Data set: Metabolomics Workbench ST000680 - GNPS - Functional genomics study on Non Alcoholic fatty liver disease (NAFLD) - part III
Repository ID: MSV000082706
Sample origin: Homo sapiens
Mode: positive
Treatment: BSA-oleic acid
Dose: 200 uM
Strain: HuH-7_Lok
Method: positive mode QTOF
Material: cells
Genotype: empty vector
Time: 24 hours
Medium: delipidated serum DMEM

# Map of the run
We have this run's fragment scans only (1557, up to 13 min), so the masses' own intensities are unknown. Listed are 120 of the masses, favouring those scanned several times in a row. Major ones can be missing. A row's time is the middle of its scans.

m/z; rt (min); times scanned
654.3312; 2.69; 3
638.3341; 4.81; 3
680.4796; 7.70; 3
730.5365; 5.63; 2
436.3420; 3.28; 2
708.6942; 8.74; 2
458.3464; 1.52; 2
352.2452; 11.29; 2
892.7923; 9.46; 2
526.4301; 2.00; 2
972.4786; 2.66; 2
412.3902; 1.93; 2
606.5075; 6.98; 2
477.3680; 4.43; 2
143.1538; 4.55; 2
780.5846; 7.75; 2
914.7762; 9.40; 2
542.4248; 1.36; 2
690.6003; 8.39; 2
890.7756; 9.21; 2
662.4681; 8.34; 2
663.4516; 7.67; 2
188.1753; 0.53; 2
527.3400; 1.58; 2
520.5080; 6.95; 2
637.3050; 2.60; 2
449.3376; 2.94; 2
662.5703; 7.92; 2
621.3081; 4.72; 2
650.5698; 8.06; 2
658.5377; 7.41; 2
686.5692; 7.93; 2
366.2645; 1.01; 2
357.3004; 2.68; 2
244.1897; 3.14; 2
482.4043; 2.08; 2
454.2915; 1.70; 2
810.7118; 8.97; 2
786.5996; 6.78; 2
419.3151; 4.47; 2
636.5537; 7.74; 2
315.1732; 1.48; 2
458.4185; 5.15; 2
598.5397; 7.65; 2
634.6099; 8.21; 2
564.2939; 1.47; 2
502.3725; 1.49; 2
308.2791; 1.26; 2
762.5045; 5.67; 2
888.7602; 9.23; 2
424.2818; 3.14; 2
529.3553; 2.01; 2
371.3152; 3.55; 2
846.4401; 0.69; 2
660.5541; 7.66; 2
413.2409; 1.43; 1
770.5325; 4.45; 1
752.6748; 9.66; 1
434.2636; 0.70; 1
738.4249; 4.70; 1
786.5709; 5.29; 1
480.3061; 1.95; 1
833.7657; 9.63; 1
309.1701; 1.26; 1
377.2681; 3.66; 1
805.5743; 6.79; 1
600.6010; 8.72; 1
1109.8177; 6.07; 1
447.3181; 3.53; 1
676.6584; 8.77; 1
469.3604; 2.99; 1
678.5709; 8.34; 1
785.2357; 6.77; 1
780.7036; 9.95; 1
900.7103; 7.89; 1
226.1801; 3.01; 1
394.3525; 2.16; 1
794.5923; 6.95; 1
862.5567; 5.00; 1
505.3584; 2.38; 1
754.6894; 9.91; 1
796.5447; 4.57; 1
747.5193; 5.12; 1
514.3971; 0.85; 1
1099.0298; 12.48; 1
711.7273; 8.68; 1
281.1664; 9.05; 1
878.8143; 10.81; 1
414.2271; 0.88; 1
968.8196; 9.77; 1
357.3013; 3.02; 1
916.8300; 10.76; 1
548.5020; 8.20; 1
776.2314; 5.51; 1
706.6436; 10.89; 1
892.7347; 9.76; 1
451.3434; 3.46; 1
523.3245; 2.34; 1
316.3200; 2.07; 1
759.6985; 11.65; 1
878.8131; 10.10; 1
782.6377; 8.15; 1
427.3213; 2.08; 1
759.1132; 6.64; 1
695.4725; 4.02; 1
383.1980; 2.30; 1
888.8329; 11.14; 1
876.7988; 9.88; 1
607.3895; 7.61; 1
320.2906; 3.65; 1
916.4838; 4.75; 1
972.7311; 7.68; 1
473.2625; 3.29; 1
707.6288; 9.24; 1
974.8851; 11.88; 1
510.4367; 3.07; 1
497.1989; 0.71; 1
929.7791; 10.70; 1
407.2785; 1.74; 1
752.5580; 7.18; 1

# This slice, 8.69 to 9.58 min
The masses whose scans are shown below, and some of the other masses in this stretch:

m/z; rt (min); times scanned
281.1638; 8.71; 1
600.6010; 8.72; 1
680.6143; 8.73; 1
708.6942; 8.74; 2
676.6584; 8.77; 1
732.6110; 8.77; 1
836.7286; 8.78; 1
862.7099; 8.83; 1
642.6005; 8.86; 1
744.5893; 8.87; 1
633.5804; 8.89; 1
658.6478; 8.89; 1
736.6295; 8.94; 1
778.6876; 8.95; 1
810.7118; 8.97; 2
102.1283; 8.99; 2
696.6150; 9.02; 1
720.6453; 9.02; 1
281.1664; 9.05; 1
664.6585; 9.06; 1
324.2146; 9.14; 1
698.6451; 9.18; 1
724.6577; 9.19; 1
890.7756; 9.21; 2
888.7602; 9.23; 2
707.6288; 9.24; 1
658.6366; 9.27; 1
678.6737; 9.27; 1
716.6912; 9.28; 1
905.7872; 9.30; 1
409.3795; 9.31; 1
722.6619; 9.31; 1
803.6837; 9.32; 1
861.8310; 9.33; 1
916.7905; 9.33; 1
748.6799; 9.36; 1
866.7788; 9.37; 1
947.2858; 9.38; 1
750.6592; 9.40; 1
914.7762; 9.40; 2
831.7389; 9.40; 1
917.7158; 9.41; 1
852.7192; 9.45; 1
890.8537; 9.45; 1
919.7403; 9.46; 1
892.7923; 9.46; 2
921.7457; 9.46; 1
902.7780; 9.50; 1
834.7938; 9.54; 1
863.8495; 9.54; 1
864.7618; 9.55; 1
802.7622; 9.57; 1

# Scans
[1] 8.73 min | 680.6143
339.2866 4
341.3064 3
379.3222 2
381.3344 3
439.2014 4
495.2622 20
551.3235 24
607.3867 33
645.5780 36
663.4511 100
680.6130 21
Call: Tentative composition C42H82NO5+. This scan alone may not settle the call. Much of the strong signal is not assigned to this ion.

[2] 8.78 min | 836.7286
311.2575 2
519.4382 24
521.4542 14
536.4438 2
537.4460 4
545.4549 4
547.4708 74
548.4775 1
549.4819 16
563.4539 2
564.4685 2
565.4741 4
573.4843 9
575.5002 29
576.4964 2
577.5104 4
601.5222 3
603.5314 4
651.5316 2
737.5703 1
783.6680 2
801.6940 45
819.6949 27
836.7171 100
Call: Tentative composition C51H98NO7+.
Annotated peaks:
- 519.4382 C33H59O4+
- 521.4542 C33H61O4+
- 547.4708 C35H63O4+
- 575.5002 C37H67O4+
- 603.5314 C39H71O4+
- 801.6940 C51H93O6+ loss of H2O + NH3

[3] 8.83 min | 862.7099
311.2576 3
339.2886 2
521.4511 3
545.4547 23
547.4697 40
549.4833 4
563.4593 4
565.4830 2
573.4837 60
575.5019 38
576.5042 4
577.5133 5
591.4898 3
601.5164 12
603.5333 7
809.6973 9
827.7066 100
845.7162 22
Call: Ion formula C50H97NNaO8+; adduct and structure open. Likely class: Sphingolipids. This ion alone may not settle the call.
Annotated peaks:
- 545.4547 C33H62NaO4+
- 573.4837 C35H66NaO4+
- 577.5133 C35H70NaO4+
- 601.5164 C37H70NaO4+

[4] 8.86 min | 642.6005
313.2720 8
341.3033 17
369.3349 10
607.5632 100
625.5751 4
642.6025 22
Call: Tentative composition C39H80NO5+.
Annotated peaks:
- 313.2720 C19H37O3+
- 341.3033 C21H41O3+
- 369.3349 C23H45O3+
- 607.5632 C39H75O4+ loss of H2O + NH3
- 642.6025 C39H80NO5+ precursor

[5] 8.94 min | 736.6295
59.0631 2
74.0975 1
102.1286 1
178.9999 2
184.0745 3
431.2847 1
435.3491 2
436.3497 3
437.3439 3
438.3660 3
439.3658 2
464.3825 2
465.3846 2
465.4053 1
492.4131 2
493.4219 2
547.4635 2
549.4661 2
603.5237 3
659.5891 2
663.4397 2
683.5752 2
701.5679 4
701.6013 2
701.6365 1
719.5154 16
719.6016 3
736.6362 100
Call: Precursor loses NH3 to 719.6016. Fragments with one fitting formula: 102.1286 C6H16N+.

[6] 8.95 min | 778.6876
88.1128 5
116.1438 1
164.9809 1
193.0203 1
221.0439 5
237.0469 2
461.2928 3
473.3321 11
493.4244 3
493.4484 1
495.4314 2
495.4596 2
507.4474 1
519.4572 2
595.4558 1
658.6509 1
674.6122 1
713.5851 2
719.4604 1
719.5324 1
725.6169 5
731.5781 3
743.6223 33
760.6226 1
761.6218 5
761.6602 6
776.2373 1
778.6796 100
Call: Precursor loses NH3 to 761.6602. Fragments with one fitting formula: 88.1128 C5H14N+.

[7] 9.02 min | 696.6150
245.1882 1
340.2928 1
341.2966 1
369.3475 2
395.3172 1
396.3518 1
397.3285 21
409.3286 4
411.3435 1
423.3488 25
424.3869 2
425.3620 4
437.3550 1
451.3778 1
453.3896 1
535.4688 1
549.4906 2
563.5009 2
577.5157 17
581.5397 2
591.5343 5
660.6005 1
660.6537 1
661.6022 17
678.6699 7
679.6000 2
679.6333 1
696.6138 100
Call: Tentative composition C42H82NO6+. This scan alone may not settle the call.
Annotated peaks:
- 245.1882 C17H25O+
- 395.3172 C24H43O4+
- 397.3285 C24H45O4+
- 409.3286 C25H45O4+
- 423.3488 C26H47O4+
- 425.3620 C26H49O4+
- 451.3778 C28H51O4+
- 549.4906 C35H65O4+
- 563.5009 C36H67O4+
- 577.5157 C37H69O4+
- 591.5343 C38H71O4+
- 661.6022 C42H79NO4+•
- 696.6138 C42H82NO6+ precursor

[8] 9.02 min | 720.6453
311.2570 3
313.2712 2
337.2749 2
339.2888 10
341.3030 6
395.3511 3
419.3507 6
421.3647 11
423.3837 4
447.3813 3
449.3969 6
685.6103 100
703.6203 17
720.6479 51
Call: Tentative composition C45H86NO5+.
Annotated peaks:
- 339.2888 C21H39O3+
- 341.3030 C21H41O3+
- 419.3507 C27H47O3+
- 421.3647 C27H49O3+
- 449.3969 C29H53O3+
- 685.6103 C45H81O4+ loss of H2O + NH3
- 703.6203 C45H83O5+ loss of NH3
- 720.6479 C45H86NO5+ precursor

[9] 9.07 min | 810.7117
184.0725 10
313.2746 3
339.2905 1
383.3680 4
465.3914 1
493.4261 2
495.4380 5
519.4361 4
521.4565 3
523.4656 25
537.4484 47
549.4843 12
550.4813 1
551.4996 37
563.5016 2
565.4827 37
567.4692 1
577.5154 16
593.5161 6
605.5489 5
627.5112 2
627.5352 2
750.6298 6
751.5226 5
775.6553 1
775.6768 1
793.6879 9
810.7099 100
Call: Precursor loses NH3 to 793.6879. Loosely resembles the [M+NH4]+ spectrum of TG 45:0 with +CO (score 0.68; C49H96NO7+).

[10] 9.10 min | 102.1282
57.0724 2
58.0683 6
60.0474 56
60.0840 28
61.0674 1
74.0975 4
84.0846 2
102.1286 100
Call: Tentative composition C6H16N+.

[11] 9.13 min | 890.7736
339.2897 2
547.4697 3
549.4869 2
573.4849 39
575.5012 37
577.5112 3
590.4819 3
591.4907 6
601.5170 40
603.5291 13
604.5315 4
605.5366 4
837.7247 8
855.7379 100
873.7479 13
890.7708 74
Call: Precursor loses NH3 to 873.7479, H2O + NH3 to 855.7379.

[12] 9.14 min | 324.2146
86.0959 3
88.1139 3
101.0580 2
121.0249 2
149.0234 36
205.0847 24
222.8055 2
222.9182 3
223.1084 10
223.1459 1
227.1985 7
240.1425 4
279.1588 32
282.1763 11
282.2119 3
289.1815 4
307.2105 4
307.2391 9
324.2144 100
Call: Precursor loses C2H7N to 279.1588. Fragments with one fitting formula: 86.0959 C5H12N+. Ranked ion formulas (unconfirmed): C18H30NO4+ 0.17.

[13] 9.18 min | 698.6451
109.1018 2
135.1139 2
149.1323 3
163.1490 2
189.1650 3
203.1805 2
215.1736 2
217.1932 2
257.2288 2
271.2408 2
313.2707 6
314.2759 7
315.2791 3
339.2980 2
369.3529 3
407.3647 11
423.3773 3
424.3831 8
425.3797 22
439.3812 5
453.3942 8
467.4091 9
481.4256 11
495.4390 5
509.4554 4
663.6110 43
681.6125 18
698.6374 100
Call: Precursor loses H2O + NH3 to 663.6110. Fragments with one fitting formula: 149.1323 C11H17+.

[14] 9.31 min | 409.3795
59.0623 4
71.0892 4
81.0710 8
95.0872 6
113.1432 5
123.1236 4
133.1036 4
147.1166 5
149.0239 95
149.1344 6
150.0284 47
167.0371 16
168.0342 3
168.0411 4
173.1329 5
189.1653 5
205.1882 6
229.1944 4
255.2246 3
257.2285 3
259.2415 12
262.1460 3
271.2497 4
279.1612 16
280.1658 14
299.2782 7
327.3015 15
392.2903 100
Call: Fragments with one fitting formula: 173.1329 C13H17+, 147.1166 C11H15+.

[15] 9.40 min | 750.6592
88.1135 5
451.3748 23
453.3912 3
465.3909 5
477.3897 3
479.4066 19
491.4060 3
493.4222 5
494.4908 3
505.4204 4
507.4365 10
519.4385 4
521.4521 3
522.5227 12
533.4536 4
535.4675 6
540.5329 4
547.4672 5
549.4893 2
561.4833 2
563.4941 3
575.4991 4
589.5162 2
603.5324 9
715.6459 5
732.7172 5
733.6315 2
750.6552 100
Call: Ion formula C46H88NO6+; adduct and structure open. Likely class: Glycerolipids.
Annotated peaks:
- 453.3912 C28H53O4+
- 465.3909 C29H53O4+
- 479.4066 C30H55O4+
- 491.4060 C31H55O4+
- 493.4222 C31H57O4+
- 494.4908 C32H64NO2+
- 519.4385 C33H59O4+
- 522.5227 C34H68NO2+
- 533.4536 C34H61O4+
- 540.5329 C34H70NO3+
- 549.4893 C35H65O4+
- 563.4941 C35H65NO4+•
- 575.4991 C37H67O4+
- 589.5162 C38H69O4+
- 603.5324 C39H71O4+
- 715.6459 C46H85NO4+•
- 733.6315 C46H85O6+ loss of NH3
- 750.6552 C46H88NO6+ precursor

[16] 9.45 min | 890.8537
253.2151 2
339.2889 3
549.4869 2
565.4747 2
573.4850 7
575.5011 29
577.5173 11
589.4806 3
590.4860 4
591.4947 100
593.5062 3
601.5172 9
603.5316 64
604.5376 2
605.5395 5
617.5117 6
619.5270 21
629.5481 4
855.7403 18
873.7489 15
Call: Tentative composition C57H112NO5+. Much of the strong signal is not assigned to this ion.

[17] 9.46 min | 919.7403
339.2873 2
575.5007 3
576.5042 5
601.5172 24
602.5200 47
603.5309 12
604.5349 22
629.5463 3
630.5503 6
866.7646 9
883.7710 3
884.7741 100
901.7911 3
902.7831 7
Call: Tentative composition C57H100NaO7+. This ion alone may not settle the call.

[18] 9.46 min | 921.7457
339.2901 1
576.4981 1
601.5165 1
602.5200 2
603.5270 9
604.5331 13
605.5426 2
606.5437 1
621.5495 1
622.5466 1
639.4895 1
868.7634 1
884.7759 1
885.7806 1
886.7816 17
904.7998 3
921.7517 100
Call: Ion formula C57H102NaO7+; adduct and structure open. This ion alone may not settle the call.

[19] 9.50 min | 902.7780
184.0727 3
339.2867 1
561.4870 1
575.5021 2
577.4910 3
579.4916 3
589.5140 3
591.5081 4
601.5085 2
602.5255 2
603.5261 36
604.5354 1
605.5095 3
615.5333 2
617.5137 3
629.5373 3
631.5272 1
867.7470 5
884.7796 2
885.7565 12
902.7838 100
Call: Tentative composition C56H104NO7+.

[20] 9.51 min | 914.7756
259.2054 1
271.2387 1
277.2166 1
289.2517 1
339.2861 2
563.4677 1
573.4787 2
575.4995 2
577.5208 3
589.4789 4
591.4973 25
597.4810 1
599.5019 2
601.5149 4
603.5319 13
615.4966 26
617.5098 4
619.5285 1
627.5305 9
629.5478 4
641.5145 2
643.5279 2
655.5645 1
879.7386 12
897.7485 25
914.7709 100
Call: Precursor loses NH3 to 897.7485, H2O + NH3 to 879.7386. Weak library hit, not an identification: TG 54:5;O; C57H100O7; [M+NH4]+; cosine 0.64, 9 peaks. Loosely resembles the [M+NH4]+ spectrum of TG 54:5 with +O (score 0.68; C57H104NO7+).

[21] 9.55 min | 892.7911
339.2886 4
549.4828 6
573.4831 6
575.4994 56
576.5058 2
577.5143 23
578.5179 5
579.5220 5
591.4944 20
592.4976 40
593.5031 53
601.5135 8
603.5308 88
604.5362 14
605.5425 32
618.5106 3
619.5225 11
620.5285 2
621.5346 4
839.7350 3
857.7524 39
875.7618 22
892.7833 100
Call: Precursor loses H2O + NH3 to 857.7524. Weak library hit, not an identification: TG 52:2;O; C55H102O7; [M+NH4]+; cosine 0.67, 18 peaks.

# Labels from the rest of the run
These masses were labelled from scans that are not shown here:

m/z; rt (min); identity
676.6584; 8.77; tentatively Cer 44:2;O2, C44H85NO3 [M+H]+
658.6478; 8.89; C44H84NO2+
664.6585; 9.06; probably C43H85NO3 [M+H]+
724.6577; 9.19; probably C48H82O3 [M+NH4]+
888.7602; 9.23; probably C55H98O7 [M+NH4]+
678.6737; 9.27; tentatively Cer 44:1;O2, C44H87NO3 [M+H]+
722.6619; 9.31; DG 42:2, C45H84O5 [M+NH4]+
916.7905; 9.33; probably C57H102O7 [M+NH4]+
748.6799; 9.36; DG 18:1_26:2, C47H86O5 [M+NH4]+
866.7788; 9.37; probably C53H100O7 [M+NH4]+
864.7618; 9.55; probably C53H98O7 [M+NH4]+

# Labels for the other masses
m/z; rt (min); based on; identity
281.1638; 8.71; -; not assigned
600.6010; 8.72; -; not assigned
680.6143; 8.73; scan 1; tentatively C42H82NO5+ (the spectrum may be mixed)
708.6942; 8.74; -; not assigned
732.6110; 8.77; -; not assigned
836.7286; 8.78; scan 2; tentatively C51H98NO7+
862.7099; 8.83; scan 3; probably C50H97NNaO8+
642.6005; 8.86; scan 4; tentatively C39H80NO5+
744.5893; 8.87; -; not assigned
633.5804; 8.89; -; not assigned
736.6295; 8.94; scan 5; not assigned
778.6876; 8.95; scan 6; not assigned
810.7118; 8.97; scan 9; not assigned
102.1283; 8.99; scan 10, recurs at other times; tentatively C6H16N+ (perhaps background, or a peak's tail)
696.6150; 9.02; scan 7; tentatively C42H82NO6+
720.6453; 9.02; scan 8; tentatively C45H86NO5+
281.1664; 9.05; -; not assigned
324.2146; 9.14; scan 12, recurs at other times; not assigned (perhaps background, or a peak's tail)
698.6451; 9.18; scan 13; not assigned
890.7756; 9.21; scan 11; not assigned
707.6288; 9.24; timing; probably [M+H]+ of the molecule that gives 724.6577 (C48H82O3)
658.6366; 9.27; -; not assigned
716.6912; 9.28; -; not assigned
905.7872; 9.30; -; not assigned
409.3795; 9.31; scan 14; not assigned
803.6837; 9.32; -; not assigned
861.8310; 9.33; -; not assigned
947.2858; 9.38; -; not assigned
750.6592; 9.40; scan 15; C46H88NO6+
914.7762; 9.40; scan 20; not assigned
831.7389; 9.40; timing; probably [M+H-H2O]+ of the molecule that gives 866.7788 (C53H100O7)
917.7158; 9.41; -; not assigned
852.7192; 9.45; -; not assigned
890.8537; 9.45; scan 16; tentatively C57H112NO5+ (the spectrum may be mixed)
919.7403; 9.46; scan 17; tentatively C57H100NaO7+
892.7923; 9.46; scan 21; not assigned
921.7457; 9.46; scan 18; probably C57H102NaO7+
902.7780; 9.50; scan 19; tentatively C56H104NO7+
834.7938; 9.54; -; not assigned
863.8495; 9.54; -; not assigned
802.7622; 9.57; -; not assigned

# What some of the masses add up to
- At 9.19 min, 2 masses probably come from one molecule, C48H82O3: 724.6577 [M+NH4]+ and 707.6288 [M+H]+.
- At 9.37 min, 2 masses probably come from one molecule, C53H100O7: 866.7788 [M+NH4]+ and 831.7389 [M+H-H2O]+.